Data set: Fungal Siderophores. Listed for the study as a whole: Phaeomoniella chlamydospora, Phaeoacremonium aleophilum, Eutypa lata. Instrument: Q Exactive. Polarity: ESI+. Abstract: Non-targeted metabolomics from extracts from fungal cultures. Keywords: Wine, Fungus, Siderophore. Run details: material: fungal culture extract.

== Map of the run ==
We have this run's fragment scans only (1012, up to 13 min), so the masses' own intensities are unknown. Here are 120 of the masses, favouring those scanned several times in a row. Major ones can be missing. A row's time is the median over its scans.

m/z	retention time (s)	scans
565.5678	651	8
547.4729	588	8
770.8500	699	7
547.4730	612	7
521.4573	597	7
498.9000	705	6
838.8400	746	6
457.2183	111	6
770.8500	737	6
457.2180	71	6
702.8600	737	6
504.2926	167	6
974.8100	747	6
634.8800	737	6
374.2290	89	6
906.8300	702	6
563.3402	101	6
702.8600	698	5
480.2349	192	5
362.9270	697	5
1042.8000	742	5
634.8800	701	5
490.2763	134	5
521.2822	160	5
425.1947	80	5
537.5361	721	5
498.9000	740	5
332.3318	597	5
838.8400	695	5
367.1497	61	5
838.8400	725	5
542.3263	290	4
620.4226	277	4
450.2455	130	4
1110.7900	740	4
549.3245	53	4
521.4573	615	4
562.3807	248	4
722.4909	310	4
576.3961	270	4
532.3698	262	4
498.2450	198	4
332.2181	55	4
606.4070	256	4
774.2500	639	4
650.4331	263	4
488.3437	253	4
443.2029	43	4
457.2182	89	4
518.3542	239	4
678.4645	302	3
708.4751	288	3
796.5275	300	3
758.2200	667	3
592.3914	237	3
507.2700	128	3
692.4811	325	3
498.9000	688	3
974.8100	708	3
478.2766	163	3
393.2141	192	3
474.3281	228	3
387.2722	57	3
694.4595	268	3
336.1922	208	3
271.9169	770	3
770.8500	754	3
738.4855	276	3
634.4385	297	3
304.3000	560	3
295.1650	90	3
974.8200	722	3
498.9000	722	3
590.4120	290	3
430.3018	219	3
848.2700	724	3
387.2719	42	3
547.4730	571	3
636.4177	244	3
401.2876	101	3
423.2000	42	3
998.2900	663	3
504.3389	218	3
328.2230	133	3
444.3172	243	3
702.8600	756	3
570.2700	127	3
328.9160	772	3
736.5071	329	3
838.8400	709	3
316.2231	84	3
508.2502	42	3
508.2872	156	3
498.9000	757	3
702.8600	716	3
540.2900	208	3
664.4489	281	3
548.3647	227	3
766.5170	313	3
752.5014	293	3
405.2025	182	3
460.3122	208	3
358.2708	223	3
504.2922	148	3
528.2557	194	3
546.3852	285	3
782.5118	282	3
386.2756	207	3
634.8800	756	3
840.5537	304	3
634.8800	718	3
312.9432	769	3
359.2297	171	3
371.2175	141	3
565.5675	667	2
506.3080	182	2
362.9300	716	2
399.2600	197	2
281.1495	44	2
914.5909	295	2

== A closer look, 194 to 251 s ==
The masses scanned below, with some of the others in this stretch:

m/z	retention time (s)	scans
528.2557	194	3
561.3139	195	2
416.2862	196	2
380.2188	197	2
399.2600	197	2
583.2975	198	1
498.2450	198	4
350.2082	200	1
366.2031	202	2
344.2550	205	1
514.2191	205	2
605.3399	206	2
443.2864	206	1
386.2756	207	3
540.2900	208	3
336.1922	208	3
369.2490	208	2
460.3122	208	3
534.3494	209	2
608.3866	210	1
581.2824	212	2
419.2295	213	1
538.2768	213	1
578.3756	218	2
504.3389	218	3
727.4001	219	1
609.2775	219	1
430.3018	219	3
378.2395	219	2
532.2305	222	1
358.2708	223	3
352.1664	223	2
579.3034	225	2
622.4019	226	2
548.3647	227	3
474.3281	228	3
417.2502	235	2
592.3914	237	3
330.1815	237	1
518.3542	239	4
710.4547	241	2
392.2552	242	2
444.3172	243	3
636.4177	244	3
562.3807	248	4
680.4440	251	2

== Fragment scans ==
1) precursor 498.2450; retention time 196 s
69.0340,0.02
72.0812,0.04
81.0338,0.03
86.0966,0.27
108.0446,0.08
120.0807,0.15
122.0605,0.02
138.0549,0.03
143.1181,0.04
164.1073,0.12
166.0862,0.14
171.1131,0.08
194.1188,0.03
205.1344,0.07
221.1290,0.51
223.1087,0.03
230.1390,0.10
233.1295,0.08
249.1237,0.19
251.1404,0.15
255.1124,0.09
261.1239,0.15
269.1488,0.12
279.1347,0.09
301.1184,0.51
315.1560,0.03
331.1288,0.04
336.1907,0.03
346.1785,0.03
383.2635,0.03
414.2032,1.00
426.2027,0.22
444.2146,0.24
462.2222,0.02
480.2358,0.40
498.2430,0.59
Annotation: Precursor loses H2O to 480.2358, 3 H2O to 444.2146. Ion formula probably C23H36N3O9+. (p = 0.67).
Structure candidates for C23H35N3O9 [M+H]+, most likely first:
CC(C)CC(NCC(=O)C(O)C(O)C(O)CO)C(=O)NCC(=O)NC(Cc1ccccc1)C(=O)O (in silico), p=0.09
CCC(C)C(NCC(=O)C(O)C(O)C(O)CO)C(=O)NCC(=O)NC(Cc1ccccc1)C(=O)O (in silico), p=0.04
something else, p=0.87

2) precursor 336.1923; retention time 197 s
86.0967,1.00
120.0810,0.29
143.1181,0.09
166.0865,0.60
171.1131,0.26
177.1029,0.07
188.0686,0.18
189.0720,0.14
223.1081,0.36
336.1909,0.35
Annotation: Tentatively Ile-Gly-Phe, CCC(C)C(N)C(=O)NCC(=O)NC(Cc1ccccc1)C(=O)O or a related isomer (C17H25N3O4, [M+H]+). (p = 0.58) Class: Polypeptides.

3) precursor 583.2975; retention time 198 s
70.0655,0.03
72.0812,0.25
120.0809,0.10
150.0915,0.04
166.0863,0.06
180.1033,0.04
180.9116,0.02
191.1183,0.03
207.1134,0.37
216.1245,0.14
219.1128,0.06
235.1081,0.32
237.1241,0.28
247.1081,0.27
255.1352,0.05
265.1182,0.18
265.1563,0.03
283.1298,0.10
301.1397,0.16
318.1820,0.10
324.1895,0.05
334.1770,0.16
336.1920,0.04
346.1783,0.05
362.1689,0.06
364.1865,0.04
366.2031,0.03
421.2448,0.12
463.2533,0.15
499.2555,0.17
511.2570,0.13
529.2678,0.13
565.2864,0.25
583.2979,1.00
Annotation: Precursor loses H2O to 565.2864, C6H10O5 to 421.2448. C25H44N4NaO10+; most likely C25H44N4O10 as [M+Na]+. No structure assigned. Another ion of the same compound would help confirm this. (p = 0.75)

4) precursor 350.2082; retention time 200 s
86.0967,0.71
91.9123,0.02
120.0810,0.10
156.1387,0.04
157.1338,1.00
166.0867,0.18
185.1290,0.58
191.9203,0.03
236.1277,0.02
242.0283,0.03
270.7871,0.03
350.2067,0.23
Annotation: [M+H]+ of C18H27N3O4; probably Ile-Ala-Phe, CCC(C)C(N)C(=O)NC(C)C(=O)NC(Cc1ccccc1)C(=O)O or a near isomer. (p = 0.72) Class: Polypeptides.

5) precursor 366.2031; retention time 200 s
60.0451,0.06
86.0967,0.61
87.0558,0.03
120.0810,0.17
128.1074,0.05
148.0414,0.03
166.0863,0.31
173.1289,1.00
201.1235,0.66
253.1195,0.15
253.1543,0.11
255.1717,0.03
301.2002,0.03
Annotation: Tentatively Ser-Leu-Phe, CC(C)CC(NC(=O)C(N)CO)C(=O)NC(Cc1ccccc1)C(=O)O or a related isomer (C18H27N3O5, [M+H]+). (p = 0.53). Class: Polypeptides.
Structure candidates for C18H27N3O5 [M+H]+, most likely first:
Ser-Leu-Phe, CC(C)CC(NC(=O)C(N)CO)C(=O)NC(Cc1ccccc1)C(=O)O, p=0.26
Ser-Ile-Phe, CCC(C)C(NC(=O)C(N)CO)C(=O)NC(Cc1ccccc1)C(=O)O, p=0.07
something else, p=0.67

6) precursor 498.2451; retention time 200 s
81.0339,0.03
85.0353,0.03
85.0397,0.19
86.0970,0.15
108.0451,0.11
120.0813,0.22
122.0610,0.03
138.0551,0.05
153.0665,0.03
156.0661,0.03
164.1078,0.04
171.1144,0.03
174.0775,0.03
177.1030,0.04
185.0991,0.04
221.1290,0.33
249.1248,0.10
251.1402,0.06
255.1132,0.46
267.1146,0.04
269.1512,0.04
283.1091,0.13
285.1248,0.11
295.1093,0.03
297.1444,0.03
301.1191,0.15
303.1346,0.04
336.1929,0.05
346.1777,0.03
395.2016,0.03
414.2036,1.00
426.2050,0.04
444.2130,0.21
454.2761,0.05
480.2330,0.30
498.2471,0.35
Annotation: Precursor loses 3 H2O to 444.2130. Ion formula probably C23H36N3O9+. Another ion of the same compound would help confirm this. (p = 0.87)

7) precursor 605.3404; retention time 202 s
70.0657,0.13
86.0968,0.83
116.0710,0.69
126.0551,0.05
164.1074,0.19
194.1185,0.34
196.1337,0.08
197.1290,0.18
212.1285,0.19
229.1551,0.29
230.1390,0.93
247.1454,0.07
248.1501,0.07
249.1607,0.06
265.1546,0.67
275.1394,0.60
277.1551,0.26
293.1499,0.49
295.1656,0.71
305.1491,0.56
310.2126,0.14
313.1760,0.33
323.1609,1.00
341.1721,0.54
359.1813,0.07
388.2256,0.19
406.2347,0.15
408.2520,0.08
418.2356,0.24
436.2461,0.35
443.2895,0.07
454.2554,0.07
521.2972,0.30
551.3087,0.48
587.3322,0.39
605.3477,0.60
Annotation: Precursor loses 3 H2O to 551.3087. Small ions: 164.1074 C10H14NO+, 126.0551 C6H8NO2+, 116.0710 C5H10NO2+, 86.0968 C5H12N+, 70.0657 C4H8N+. Often a marker: 86.0968 (leucine or isoleucine immonium); isomers are possible. Formula candidates: C27H49N4O11+ 0.37. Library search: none.

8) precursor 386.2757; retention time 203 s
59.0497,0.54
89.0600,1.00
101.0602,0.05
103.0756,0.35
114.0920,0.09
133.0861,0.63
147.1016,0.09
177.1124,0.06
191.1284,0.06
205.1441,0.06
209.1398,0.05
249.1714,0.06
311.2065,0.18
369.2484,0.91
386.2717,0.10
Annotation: C17H40NO8+; most likely C17H36O8 as [M+NH4]+. No structure assigned. (p = 0.97) Class: Organooxygen compounds.

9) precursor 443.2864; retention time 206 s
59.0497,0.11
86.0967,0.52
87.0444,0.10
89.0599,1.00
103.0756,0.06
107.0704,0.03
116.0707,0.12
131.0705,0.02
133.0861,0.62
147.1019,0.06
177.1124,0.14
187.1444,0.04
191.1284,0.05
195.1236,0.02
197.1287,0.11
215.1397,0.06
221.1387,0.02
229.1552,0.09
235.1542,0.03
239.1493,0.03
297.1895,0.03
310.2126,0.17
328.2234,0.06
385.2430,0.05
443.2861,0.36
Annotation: Small ions: 133.0861 C6H13O3+, 116.0707 C5H10NO2+, 89.0599 C4H9O2+, 86.0967 C5H12N+, 59.0497 C3H7O+. Often a marker: 133.0861 (polyethylene glycol unit), 89.0599 (polyethylene glycol unit), 86.0967 (leucine or isoleucine immonium); isomers are possible. Formula candidates: C21H39N4O6+ 0.11. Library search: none.

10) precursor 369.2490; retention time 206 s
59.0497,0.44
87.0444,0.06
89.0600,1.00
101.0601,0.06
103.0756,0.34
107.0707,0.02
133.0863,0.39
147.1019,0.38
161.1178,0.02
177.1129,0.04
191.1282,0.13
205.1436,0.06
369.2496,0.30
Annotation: Comes out with scan 8, and together they fit one molecule, C17H36O8, as [M+NH4]+ there and [M+H]+ here. That would make the ion C17H37O8+.

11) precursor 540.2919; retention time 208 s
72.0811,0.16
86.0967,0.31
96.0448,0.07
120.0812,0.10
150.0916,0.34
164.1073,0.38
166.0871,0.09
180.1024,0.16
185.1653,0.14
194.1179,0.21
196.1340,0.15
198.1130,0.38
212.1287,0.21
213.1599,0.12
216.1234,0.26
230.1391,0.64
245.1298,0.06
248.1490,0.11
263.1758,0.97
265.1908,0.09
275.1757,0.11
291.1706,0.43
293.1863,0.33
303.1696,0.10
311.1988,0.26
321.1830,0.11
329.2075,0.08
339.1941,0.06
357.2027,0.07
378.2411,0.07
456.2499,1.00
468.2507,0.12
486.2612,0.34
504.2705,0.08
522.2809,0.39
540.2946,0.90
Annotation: Precursor loses H2O to 522.2809, 3 H2O to 486.2612. Small ions: 164.1073 C10H14NO+, 150.0916 C9H12NO+, 120.0812 C8H10N+, 86.0967 C5H12N+, 72.0811 C4H10N+. Often a marker: 86.0967 (leucine or isoleucine immonium); isomers are possible. Formula candidates: C26H42N3O9+ 0.80. If right, neutral C26H41N3O9, [M+H]+. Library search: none.

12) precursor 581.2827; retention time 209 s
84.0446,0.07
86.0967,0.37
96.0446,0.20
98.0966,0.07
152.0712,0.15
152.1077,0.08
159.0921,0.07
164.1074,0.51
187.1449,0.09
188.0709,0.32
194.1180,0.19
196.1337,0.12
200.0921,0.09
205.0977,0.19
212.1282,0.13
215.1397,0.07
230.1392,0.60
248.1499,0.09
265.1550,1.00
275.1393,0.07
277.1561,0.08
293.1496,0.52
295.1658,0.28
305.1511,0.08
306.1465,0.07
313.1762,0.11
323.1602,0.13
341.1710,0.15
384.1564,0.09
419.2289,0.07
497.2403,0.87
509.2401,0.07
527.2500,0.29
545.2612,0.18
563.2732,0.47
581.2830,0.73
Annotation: Precursor loses H2O to 563.2732, 2 H2O to 545.2612, 3 H2O to 527.2500. Small ions: 164.1074 C10H14NO+, 152.1077 C9H14NO+, 152.0712 C8H10NO2+, 96.0446 C5H6NO+, 86.0967 C5H12N+. Often a marker: 86.0967 (leucine or isoleucine immonium); isomers are possible. Formula candidates: C27H41N4O10+ 0.56. If right, neutral C27H40N4O10, [M+H]+. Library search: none.

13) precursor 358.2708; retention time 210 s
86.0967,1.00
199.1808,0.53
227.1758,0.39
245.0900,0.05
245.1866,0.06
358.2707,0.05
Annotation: C18H36N3O4+; most likely C18H35N3O4 as [M+H]+. No structure assigned. (p = 0.98).
Structure candidates for C18H35N3O4 [M+H]+, most likely first:
Leu-leu-leu, CC(C)CC(N)C(=O)NC(CC(C)C)C(=O)NC(CC(C)C)C(=O)O, p=0.15
Ile-Ile-Ile, CCC(C)C(N)C(=O)NC(C(=O)NC(C(=O)O)C(C)CC)C(C)CC, p=0.04
something else, p=0.81

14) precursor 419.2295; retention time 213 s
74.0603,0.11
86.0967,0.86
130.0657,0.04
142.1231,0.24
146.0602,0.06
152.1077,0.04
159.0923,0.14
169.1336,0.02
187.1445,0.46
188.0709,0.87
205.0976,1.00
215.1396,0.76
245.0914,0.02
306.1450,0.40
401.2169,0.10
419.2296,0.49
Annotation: Tentatively CCC(C)C(N)C(=O)NC(C(=O)NC(Cc1c[nH]c2ccccc12)C(=O)O)C(C)O or a related isomer (C21H30N4O5, [M+H]+). (p = 0.52). Class: Polypeptides.
Structure candidates for C21H30N4O5 [M+H]+, most likely first:
CCC(C)C(N)C(=O)NC(C(=O)NC(Cc1c[nH]c2ccccc12)C(=O)O)C(C)O, p=0.34
CCC(C)C(NC(=O)C(N)C(C)O)C(=O)NC(Cc1c[nH]c2ccccc12)C(=O)O, p=0.03
something else, p=0.63

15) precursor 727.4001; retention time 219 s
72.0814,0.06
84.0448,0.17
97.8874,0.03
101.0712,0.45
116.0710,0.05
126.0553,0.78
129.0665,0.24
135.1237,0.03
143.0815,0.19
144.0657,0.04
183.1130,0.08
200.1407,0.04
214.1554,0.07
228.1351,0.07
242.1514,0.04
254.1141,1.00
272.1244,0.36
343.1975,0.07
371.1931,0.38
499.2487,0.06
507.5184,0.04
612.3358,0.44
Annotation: Small ions: 143.0815 C6H11N2O2+, 129.0665 C5H9N2O2+, 126.0553 C6H8NO2+, 101.0712 C4H9N2O+, 84.0448 C4H6NO+. Often a marker: 84.0448 (glutamate or glutamine fragment); isomers are possible. Formula: undetermined. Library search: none.

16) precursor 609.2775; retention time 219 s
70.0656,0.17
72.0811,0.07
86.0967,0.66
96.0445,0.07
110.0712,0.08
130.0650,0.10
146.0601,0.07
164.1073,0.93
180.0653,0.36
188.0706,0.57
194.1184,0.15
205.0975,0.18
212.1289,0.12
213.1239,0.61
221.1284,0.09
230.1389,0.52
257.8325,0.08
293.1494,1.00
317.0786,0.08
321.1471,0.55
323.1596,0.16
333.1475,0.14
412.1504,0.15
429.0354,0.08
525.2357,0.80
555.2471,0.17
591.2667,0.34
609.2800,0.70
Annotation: Precursor loses H2O to 591.2667, 3 H2O to 555.2471. Small ions: 164.1073 C10H14NO+, 130.0650 C9H8N+, 110.0712 C5H8N3+, 86.0967 C5H12N+, 70.0656 C4H8N+. Often a marker: 86.0967 (leucine or isoleucine immonium), 70.0656 (proline immonium); isomers are possible. Formula candidates: C28H41N4O11+ 0.34. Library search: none.

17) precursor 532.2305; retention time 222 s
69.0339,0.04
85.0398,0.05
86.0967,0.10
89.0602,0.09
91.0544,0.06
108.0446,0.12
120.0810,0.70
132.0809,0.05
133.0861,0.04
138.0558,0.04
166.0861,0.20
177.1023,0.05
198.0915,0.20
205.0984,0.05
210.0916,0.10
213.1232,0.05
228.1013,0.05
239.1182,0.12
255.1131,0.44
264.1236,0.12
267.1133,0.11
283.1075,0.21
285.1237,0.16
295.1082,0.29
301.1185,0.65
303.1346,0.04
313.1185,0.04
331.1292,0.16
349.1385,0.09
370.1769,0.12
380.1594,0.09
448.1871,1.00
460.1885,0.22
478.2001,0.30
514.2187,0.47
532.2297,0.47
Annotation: Precursor loses H2O to 514.2187, 3 H2O to 478.2001, C6H10O5 to 370.1769. Small ions: 120.0810 C8H10N+, 108.0446 C6H6NO+, 91.0544 C7H7+, 89.0602 C4H9O2+, 86.0967 C5H12N+. Often a marker: 120.0810 (phenylalanine immonium); isomers are possible. Formula candidates: C26H34N3O9+ 0.32; C27H30N7O5+ 0.13; C27H38N3O4S2+ 0.12. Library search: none.

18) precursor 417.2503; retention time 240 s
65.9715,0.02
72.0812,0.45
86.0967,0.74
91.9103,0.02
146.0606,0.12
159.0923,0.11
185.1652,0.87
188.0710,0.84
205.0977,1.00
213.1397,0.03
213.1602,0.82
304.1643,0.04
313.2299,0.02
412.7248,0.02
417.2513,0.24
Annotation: Tentatively CCC(C)C(N)C(=O)NC(C(=O)NC(Cc1c[nH]c2ccccc12)C(=O)O)C(C)C or a related isomer (C22H32N4O4, [M+H]+). (p = 0.53) Class: Polypeptides.

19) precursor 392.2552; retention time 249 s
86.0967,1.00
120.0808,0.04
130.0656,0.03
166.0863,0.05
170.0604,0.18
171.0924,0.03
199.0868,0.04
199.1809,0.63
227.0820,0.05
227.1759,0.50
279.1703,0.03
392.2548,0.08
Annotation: Tentatively Leu-Leu-Phe, CC(C)CC(N)C(=O)NC(CC(C)C)C(=O)NC(Cc1ccccc1)C(=O)O or a related isomer (C21H33N3O4, [M+H]+). (p = 0.52). Class: Polypeptides.
Structure candidates for C21H33N3O4 [M+H]+, most likely first:
Leu-Leu-Phe, CC(C)CC(N)C(=O)NC(CC(C)C)C(=O)NC(Cc1ccccc1)C(=O)O, p=0.21
Ile-Leu-Phe, CCC(C)C(N)C(=O)NC(CC(C)C)C(=O)NC(Cc1ccccc1)C(=O)O, p=0.05
Leu-Ile-Phe, CCC(C)C(NC(=O)C(N)CC(C)C)C(=O)NC(Cc1ccccc1)C(=O)O, p=0.05
Ile-Ile-Phe, CCC(C)C(N)C(=O)NC(C(=O)NC(Cc1ccccc1)C(=O)O)C(C)CC, p=0.04
something else, p=0.65

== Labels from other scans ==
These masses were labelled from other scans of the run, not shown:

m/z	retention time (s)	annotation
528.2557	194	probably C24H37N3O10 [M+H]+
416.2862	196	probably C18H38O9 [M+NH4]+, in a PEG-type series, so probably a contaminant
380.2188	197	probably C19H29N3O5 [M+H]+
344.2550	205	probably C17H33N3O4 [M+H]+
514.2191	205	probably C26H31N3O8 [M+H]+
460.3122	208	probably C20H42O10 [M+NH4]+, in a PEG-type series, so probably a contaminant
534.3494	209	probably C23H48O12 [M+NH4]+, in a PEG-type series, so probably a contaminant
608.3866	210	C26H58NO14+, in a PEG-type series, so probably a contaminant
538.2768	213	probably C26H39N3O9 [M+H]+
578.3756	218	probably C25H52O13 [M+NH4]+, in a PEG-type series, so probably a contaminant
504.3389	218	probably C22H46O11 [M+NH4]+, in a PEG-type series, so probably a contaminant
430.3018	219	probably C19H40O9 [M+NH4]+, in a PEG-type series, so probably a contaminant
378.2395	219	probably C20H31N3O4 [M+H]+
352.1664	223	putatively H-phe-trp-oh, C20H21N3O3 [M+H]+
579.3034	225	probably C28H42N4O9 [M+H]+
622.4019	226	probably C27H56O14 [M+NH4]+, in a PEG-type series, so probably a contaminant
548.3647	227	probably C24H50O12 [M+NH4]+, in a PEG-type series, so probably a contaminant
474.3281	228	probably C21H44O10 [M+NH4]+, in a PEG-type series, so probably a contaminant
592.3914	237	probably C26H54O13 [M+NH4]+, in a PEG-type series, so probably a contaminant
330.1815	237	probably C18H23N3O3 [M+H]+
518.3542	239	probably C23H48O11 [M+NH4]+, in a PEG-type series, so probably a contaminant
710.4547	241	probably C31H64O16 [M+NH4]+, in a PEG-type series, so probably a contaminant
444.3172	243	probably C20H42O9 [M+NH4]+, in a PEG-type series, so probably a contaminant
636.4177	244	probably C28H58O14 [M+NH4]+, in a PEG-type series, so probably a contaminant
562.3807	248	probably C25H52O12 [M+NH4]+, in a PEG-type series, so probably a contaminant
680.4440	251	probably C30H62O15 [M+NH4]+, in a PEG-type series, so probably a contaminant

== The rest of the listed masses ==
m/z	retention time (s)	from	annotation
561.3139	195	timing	probably [M+H]+ of the molecule that gives 583.2975 (C25H44N4O10)
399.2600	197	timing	probably [M+H]+ of the molecule that gives 416.2862 (C18H38O9), in a PEG-type series, so probably a contaminant
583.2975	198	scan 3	probably C25H44N4O10 [M+Na]+
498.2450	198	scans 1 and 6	tentatively C23H36N3O9+
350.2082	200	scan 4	likely Ile-Ala-Phe or an isomer, C18H27N3O4 [M+H]+
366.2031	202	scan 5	tentatively Ser-Leu-Phe or an isomer, C18H27N3O5 [M+H]+
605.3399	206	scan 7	unknown
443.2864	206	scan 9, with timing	probably [M+H]+ of the molecule that gives 460.3122 (C20H42O10), in a PEG-type series, so probably a contaminant
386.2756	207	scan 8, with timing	probably [M+NH4]+ of the molecule that gives 369.2490 (C17H36O8)
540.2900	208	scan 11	unknown
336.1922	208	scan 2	tentatively Ile-Gly-Phe or an isomer, C17H25N3O4 [M+H]+
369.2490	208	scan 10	probably C17H36O8 [M+H]+
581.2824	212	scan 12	unknown
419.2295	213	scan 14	tentatively CCC(C)C(N)C(=O)NC(C(=O)NC(Cc1c[nH]c2ccccc12)C(=O)O)C(C)O or an isomer, C21H30N4O5 [M+H]+
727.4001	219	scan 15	unknown
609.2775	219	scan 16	unknown
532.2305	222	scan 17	unknown
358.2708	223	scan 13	probably C18H35N3O4 [M+H]+
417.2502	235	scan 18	tentatively CCC(C)C(N)C(=O)NC(C(=O)NC(Cc1c[nH]c2ccccc12)C(=O)O)C(C)C or an isomer, C22H32N4O4 [M+H]+
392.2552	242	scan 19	tentatively Leu-Leu-Phe or an isomer, C21H33N3O4 [M+H]+

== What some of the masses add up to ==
- At 196 s, 2 masses probably come from one molecule, C18H38O9, in a PEG-type series, so probably a contaminant: 416.2862 [M+NH4]+ and 399.2600 [M+H]+.
- At 198 s, 2 masses probably come from one molecule, C25H44N4O10: 583.2975 [M+Na]+ and 561.3139 [M+H]+.
- At 208 s, 2 masses probably come from one molecule, C17H36O8: 369.2490 [M+H]+ and 386.2756 [M+NH4]+.
- At 208 s, 2 masses probably come from one molecule, C20H42O10, in a PEG-type series, so probably a contaminant: 460.3122 [M+NH4]+ and 443.2864 [M+H]+.